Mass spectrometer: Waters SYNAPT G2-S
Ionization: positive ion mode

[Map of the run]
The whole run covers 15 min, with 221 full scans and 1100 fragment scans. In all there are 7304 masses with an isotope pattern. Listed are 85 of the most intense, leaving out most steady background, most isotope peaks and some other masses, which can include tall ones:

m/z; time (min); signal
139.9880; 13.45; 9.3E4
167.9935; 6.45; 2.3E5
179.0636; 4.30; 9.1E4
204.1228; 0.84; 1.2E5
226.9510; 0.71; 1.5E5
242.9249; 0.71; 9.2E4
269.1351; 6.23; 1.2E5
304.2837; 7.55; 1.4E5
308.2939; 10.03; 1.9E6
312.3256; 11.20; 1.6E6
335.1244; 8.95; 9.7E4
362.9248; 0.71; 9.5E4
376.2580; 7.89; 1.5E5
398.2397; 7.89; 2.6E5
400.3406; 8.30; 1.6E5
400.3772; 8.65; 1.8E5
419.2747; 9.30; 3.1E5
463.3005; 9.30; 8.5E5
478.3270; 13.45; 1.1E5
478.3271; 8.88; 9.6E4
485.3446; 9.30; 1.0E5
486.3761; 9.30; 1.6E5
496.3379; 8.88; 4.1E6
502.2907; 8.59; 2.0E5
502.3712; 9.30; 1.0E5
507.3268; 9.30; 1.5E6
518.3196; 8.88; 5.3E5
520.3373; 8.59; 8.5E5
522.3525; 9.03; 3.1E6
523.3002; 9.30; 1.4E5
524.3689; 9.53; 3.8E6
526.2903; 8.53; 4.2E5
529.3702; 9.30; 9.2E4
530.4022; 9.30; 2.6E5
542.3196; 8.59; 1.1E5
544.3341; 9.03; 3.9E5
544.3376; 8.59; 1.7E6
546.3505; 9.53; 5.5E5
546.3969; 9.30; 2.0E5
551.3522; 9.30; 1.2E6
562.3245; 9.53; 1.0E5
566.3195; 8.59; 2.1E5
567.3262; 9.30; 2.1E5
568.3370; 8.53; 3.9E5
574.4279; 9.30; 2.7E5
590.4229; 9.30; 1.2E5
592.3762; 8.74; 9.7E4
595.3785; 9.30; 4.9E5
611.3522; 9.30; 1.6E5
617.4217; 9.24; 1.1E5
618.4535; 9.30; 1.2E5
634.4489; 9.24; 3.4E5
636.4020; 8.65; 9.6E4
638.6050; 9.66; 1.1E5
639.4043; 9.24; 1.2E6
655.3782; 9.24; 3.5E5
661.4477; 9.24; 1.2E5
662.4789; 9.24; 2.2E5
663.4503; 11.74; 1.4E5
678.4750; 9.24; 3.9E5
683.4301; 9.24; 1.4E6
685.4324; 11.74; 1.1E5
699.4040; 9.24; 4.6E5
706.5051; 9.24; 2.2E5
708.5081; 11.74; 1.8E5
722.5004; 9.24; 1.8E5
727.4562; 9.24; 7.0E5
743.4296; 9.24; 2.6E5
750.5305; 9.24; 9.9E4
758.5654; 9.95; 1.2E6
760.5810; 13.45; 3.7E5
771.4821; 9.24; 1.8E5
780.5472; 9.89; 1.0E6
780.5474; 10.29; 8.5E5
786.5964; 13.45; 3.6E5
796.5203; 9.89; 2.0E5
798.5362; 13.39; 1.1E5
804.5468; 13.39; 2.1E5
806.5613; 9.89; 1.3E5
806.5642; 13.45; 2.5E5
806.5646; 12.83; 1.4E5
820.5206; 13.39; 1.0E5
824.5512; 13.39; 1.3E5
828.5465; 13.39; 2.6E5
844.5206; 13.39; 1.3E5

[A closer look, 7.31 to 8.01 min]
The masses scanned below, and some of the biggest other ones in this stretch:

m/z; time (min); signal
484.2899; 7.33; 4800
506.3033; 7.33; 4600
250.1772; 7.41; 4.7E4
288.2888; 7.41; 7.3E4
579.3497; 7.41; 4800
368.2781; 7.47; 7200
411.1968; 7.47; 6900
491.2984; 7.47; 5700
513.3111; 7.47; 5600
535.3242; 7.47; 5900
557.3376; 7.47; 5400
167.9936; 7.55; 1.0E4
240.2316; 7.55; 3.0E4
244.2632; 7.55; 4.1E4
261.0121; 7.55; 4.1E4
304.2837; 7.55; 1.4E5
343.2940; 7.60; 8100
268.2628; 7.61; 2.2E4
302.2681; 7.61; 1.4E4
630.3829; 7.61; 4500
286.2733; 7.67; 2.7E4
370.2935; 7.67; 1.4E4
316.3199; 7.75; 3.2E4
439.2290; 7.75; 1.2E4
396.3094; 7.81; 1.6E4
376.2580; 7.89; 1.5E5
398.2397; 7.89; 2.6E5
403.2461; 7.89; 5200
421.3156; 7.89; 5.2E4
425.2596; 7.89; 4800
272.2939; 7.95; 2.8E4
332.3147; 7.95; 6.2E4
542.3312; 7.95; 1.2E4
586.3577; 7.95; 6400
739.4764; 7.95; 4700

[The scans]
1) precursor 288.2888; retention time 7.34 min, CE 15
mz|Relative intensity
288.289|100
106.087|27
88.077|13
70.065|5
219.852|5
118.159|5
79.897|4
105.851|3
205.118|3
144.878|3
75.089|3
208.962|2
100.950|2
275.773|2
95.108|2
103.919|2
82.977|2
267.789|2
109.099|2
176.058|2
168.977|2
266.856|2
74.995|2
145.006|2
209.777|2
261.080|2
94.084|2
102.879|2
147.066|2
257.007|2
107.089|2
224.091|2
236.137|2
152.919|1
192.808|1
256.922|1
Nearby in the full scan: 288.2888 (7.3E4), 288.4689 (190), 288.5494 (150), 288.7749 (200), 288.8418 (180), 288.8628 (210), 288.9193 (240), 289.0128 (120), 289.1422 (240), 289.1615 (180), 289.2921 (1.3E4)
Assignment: Ion formula probably C17H38NO2+.

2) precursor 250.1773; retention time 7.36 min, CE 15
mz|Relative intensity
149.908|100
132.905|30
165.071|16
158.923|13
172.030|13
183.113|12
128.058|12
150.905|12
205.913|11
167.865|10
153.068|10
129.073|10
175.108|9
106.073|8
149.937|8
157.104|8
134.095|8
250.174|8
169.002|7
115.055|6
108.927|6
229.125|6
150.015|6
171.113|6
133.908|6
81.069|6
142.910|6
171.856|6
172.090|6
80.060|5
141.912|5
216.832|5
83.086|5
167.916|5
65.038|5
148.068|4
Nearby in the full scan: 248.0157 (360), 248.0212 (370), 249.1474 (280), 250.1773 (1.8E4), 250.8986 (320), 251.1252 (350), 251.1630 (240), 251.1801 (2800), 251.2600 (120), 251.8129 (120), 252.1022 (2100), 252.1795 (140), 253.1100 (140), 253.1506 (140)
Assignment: No annotation.

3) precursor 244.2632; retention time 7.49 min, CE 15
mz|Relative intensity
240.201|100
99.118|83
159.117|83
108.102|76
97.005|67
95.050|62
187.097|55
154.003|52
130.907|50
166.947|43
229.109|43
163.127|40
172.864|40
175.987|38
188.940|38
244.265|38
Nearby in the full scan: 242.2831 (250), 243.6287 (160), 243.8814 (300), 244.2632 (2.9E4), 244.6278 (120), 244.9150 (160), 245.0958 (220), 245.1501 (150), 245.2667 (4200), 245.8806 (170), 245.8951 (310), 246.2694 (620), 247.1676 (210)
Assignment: Ion formula probably C15H34NO+. A better scan would help confirm this. Much of the strong signal is not assigned to this ion.

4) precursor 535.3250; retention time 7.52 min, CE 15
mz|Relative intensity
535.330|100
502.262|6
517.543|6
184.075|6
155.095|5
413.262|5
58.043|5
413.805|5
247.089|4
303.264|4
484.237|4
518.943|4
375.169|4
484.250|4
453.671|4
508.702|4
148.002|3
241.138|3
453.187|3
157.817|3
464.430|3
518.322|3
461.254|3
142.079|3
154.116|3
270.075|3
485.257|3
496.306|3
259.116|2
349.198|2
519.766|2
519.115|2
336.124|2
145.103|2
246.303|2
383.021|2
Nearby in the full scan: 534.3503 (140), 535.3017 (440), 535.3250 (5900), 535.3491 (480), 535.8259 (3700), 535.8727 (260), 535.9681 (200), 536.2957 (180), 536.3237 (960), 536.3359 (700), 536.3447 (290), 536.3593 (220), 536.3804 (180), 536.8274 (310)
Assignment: Likely multiply charged ion. This ion alone may not settle the call. The spectrum may be mixed.

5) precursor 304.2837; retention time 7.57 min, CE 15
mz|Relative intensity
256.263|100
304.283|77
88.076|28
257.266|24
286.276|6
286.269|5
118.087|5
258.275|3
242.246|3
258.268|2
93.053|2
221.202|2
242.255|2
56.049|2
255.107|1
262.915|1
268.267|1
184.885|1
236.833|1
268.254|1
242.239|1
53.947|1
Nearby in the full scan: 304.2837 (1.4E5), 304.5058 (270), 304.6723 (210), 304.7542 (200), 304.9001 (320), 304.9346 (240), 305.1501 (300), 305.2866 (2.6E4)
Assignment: [M+H]+ of C17H37NO3; a weak lead is N,N-bis(2-hydroxyethyl)tridecan-1-amine oxide, CCCCCCCCCCCCC[N+]([O-])(CCO)CCO or something close to it. A better scan would help confirm this.

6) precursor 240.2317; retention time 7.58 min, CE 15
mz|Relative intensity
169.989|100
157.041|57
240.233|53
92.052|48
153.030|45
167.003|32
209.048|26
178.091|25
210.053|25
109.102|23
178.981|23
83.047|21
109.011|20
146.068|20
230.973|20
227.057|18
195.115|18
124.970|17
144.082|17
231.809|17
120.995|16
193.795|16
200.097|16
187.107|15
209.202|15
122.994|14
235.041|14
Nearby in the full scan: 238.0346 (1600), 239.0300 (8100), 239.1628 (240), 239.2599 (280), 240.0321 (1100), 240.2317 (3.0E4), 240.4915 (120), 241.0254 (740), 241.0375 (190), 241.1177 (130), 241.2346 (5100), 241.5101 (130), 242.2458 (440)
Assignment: Composition C15H30NO+; not identified further. Possibly formed in the source. Much of the strong signal is not assigned to this ion.

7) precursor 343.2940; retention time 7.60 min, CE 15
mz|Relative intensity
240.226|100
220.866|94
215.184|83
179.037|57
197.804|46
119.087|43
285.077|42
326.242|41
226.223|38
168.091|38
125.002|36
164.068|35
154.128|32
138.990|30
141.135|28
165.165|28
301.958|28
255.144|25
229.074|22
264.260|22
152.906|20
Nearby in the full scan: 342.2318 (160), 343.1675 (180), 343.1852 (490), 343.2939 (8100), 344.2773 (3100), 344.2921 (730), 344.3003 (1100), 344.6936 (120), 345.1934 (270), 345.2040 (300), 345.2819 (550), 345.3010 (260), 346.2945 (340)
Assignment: Composition C19H39N2O3+; not identified further. A better scan would help confirm this. Much of the strong signal is not assigned to this ion.

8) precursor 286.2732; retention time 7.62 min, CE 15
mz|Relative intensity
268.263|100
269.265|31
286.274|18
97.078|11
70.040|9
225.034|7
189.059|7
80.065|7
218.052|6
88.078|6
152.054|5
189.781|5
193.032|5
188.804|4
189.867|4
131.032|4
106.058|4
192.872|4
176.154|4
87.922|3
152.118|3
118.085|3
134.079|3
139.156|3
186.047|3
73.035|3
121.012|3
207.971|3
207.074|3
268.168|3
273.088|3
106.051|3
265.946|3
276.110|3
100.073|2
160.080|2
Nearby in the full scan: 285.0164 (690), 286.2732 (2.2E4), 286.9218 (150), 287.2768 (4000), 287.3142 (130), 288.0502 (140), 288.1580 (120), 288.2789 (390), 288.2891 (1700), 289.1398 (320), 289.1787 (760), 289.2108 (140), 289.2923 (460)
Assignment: A weak lead: SPB 17:1;O2, C17H35NO2, [M+H]+.

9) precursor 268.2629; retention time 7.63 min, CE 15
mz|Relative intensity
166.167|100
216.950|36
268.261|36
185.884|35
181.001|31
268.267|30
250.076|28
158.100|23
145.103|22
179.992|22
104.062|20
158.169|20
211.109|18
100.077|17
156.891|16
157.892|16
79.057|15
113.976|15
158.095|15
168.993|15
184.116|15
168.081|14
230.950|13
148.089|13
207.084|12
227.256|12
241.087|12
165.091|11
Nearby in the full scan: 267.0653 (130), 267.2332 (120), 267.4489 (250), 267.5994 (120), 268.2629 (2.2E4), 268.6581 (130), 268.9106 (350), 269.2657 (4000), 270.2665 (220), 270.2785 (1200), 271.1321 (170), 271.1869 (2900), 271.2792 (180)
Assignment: Appears at about the same time as scan 8, which has this ion among its fragments, so it may be a piece formed before the scan. Without that clue: Composition C17H34NO+; not identified further. This ion alone may not settle the call. Much of the strong signal is not assigned to this ion.

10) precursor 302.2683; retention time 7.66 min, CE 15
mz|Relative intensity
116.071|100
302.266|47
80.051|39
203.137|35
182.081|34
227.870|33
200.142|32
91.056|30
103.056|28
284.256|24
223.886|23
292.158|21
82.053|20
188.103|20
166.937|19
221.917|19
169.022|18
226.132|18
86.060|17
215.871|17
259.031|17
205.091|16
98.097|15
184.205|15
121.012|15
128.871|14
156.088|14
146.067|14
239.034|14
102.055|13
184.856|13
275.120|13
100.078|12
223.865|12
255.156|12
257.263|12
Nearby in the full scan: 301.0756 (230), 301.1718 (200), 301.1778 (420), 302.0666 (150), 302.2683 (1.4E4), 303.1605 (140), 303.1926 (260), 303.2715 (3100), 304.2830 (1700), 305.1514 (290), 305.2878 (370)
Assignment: Fragments: 116.071 C5H10NO2+, 98.097 C6H12N+, 86.060 C4H8NO+. Ion formula probably C17H36NO3+. Much of the strong signal is not assigned to this ion.

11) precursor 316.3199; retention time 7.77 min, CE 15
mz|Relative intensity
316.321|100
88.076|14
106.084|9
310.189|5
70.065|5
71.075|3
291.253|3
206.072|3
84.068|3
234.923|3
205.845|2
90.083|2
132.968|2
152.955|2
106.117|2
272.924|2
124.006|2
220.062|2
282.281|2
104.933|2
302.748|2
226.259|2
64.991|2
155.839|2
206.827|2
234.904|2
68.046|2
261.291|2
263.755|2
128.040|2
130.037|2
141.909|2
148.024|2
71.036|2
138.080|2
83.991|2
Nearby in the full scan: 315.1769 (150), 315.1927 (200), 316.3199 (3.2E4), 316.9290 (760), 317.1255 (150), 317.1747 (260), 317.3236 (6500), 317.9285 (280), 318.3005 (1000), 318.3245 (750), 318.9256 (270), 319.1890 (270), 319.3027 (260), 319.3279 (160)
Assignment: Fragment formulas: 282.281 C18H36NO+, 88.076 C4H10NO+, 70.065 C4H8N+. Ion formula probably C19H42NO2+.

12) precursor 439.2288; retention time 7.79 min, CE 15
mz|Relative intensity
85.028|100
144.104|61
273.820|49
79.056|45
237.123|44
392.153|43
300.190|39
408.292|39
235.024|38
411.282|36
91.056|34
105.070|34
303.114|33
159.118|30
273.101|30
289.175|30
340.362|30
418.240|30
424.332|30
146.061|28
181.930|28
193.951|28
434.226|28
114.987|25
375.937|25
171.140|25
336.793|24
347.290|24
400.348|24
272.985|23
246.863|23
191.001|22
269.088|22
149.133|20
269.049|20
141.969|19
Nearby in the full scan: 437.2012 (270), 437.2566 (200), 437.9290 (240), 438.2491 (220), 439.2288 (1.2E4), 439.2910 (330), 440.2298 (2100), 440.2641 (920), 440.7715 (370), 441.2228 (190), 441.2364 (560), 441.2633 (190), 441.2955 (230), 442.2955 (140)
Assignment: Unassigned.

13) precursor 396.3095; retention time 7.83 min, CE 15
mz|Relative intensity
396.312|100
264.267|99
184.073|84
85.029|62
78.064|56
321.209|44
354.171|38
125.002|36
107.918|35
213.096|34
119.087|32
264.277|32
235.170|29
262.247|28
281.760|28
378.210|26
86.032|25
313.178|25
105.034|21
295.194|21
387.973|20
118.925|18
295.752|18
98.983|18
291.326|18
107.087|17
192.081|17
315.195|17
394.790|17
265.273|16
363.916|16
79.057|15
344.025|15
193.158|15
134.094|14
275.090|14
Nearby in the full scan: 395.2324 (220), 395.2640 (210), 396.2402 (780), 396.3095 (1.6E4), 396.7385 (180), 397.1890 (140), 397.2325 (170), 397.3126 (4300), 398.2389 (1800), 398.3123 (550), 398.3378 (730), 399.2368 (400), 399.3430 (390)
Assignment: Precursor loses C5H8O4 to 264.267.

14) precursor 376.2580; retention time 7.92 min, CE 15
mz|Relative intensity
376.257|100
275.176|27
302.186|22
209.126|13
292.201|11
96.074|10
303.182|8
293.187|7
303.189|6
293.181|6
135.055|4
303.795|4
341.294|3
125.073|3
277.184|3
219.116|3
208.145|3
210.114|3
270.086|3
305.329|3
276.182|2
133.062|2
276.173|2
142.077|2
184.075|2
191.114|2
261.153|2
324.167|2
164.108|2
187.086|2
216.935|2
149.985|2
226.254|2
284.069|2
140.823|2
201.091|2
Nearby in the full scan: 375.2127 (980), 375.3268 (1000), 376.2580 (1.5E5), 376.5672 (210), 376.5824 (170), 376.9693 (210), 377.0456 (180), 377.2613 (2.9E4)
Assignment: Ion formula probably C21H34N3O3+. A better scan would help confirm this.
Structure candidates for C21H33N3O3 [M+H]+, most likely first: CC(C)(C)C(=O)Nc1cc(NC(=O)C(C)(C)C)cc(NC(=O)C(C)(C)C)c1 (28%) | N-tert-butyl-3,5-bis(3-methylbutanoylamino)benzamide, CC(C)CC(=O)Nc1cc(NC(=O)CC(C)C)cc(C(=O)NC(C)(C)C)c1 (4%) | something else (68%)

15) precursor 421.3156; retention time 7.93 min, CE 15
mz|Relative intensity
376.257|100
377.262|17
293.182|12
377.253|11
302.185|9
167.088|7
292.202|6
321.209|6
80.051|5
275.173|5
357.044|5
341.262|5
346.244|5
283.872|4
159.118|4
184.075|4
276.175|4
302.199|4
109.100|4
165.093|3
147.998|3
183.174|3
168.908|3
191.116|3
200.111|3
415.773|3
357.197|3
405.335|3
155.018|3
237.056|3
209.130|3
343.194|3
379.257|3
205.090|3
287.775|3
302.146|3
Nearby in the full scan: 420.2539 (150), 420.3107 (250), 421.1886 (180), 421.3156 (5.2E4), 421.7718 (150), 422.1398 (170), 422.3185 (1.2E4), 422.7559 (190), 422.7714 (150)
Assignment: Tentative formulas, best first: C23H41N4O3+, score 0.12.

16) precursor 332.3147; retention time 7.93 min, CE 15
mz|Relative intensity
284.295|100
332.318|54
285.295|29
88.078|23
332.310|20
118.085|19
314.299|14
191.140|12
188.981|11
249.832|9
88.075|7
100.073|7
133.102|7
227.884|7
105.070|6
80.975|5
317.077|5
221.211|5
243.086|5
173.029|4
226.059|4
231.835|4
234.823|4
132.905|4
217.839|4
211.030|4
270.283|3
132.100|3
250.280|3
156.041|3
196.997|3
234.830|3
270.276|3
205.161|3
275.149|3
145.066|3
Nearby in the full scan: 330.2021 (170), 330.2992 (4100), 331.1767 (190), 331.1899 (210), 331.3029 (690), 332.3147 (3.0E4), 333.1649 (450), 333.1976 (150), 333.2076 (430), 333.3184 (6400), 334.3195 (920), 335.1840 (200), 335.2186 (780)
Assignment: Assigned product ions: 284.295 C18H38NO+, 133.102 C10H13+, 105.070 C8H9+, 88.075 C4H10NO+. Ion formula probably C19H42NO3+.

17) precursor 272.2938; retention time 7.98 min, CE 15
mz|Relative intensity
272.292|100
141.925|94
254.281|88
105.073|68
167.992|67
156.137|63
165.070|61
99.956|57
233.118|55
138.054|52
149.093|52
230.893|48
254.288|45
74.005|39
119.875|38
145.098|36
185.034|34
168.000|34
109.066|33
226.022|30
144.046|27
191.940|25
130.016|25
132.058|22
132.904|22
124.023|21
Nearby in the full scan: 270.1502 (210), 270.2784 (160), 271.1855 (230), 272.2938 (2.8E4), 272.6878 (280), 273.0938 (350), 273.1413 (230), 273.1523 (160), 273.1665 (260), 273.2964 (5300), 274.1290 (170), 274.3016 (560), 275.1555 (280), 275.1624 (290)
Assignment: Composition C17H38NO+; not identified further. A better scan would help confirm this. Much of the strong signal is not assigned to this ion.

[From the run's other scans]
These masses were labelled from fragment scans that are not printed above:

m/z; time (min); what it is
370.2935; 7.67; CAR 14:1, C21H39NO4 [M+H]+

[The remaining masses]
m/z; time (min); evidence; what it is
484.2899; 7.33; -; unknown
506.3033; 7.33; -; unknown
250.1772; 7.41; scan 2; unknown
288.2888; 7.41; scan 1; tentatively C17H38NO2+
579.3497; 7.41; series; probably a PEG-type polymer or detergent, one of a series 44.026 Da apart in neutral mass
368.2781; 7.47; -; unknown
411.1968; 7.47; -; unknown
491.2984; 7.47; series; probably a PEG-type polymer or detergent, one of a series 44.026 Da apart in neutral mass
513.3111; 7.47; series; probably a PEG-type polymer or detergent, one of a series 44.026 Da apart in neutral mass
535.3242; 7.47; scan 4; probably a multiply charged ion, in a PEG-type series, so probably a contaminant
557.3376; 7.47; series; probably a PEG-type polymer or detergent, one of a series 44.026 Da apart in neutral mass
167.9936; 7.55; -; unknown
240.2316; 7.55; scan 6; probably C15H30NO+ (the spectrum may be mixed)
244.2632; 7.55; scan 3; tentatively C15H34NO+ (the spectrum may be mixed)
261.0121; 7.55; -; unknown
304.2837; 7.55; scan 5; tentatively N,N-bis(2-hydroxyethyl)tridecan-1-amine oxide or an isomer, C17H37NO3 [M+H]+, usually a lab contaminant
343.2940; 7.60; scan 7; probably C19H39N2O3+ (the spectrum may be mixed)
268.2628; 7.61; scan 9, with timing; C17H34NO+, probably an in-source fragment of the molecule that gives 286.2733 (tentatively SPB 17:1;O2)
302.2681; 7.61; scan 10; tentatively C17H36NO3+ (the spectrum may be mixed)
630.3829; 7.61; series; probably a PEG-type polymer or detergent, one of a series 44.026 Da apart in neutral mass
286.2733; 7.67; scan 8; tentatively SPB 17:1;O2, C17H35NO2 [M+H]+
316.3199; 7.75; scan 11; tentatively C19H42NO2+
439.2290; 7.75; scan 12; unknown
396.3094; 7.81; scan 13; unknown
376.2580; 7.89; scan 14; tentatively C21H34N3O3+
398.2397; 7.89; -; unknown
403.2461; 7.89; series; probably a PEG-type polymer or detergent, one of a series 44.026 Da apart in neutral mass
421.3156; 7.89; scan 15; unknown
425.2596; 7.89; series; probably a PEG-type polymer or detergent, one of a series 44.026 Da apart in neutral mass
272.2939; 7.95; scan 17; probably C17H38NO+ (the spectrum may be mixed)
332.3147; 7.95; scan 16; tentatively C19H42NO3+
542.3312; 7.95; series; probably a PEG-type polymer or detergent, one of a series 44.026 Da apart in neutral mass
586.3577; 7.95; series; probably a PEG-type polymer or detergent, one of a series 44.026 Da apart in neutral mass
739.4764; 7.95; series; probably a PEG-type polymer or detergent, one of a series 44.026 Da apart in neutral mass

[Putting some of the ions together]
- At 7.67 min, 2 masses probably come from one molecule, tentatively SPB 17:1;O2 (C17H35NO2): 286.2733 [M+H]+ and 268.2628 fragment.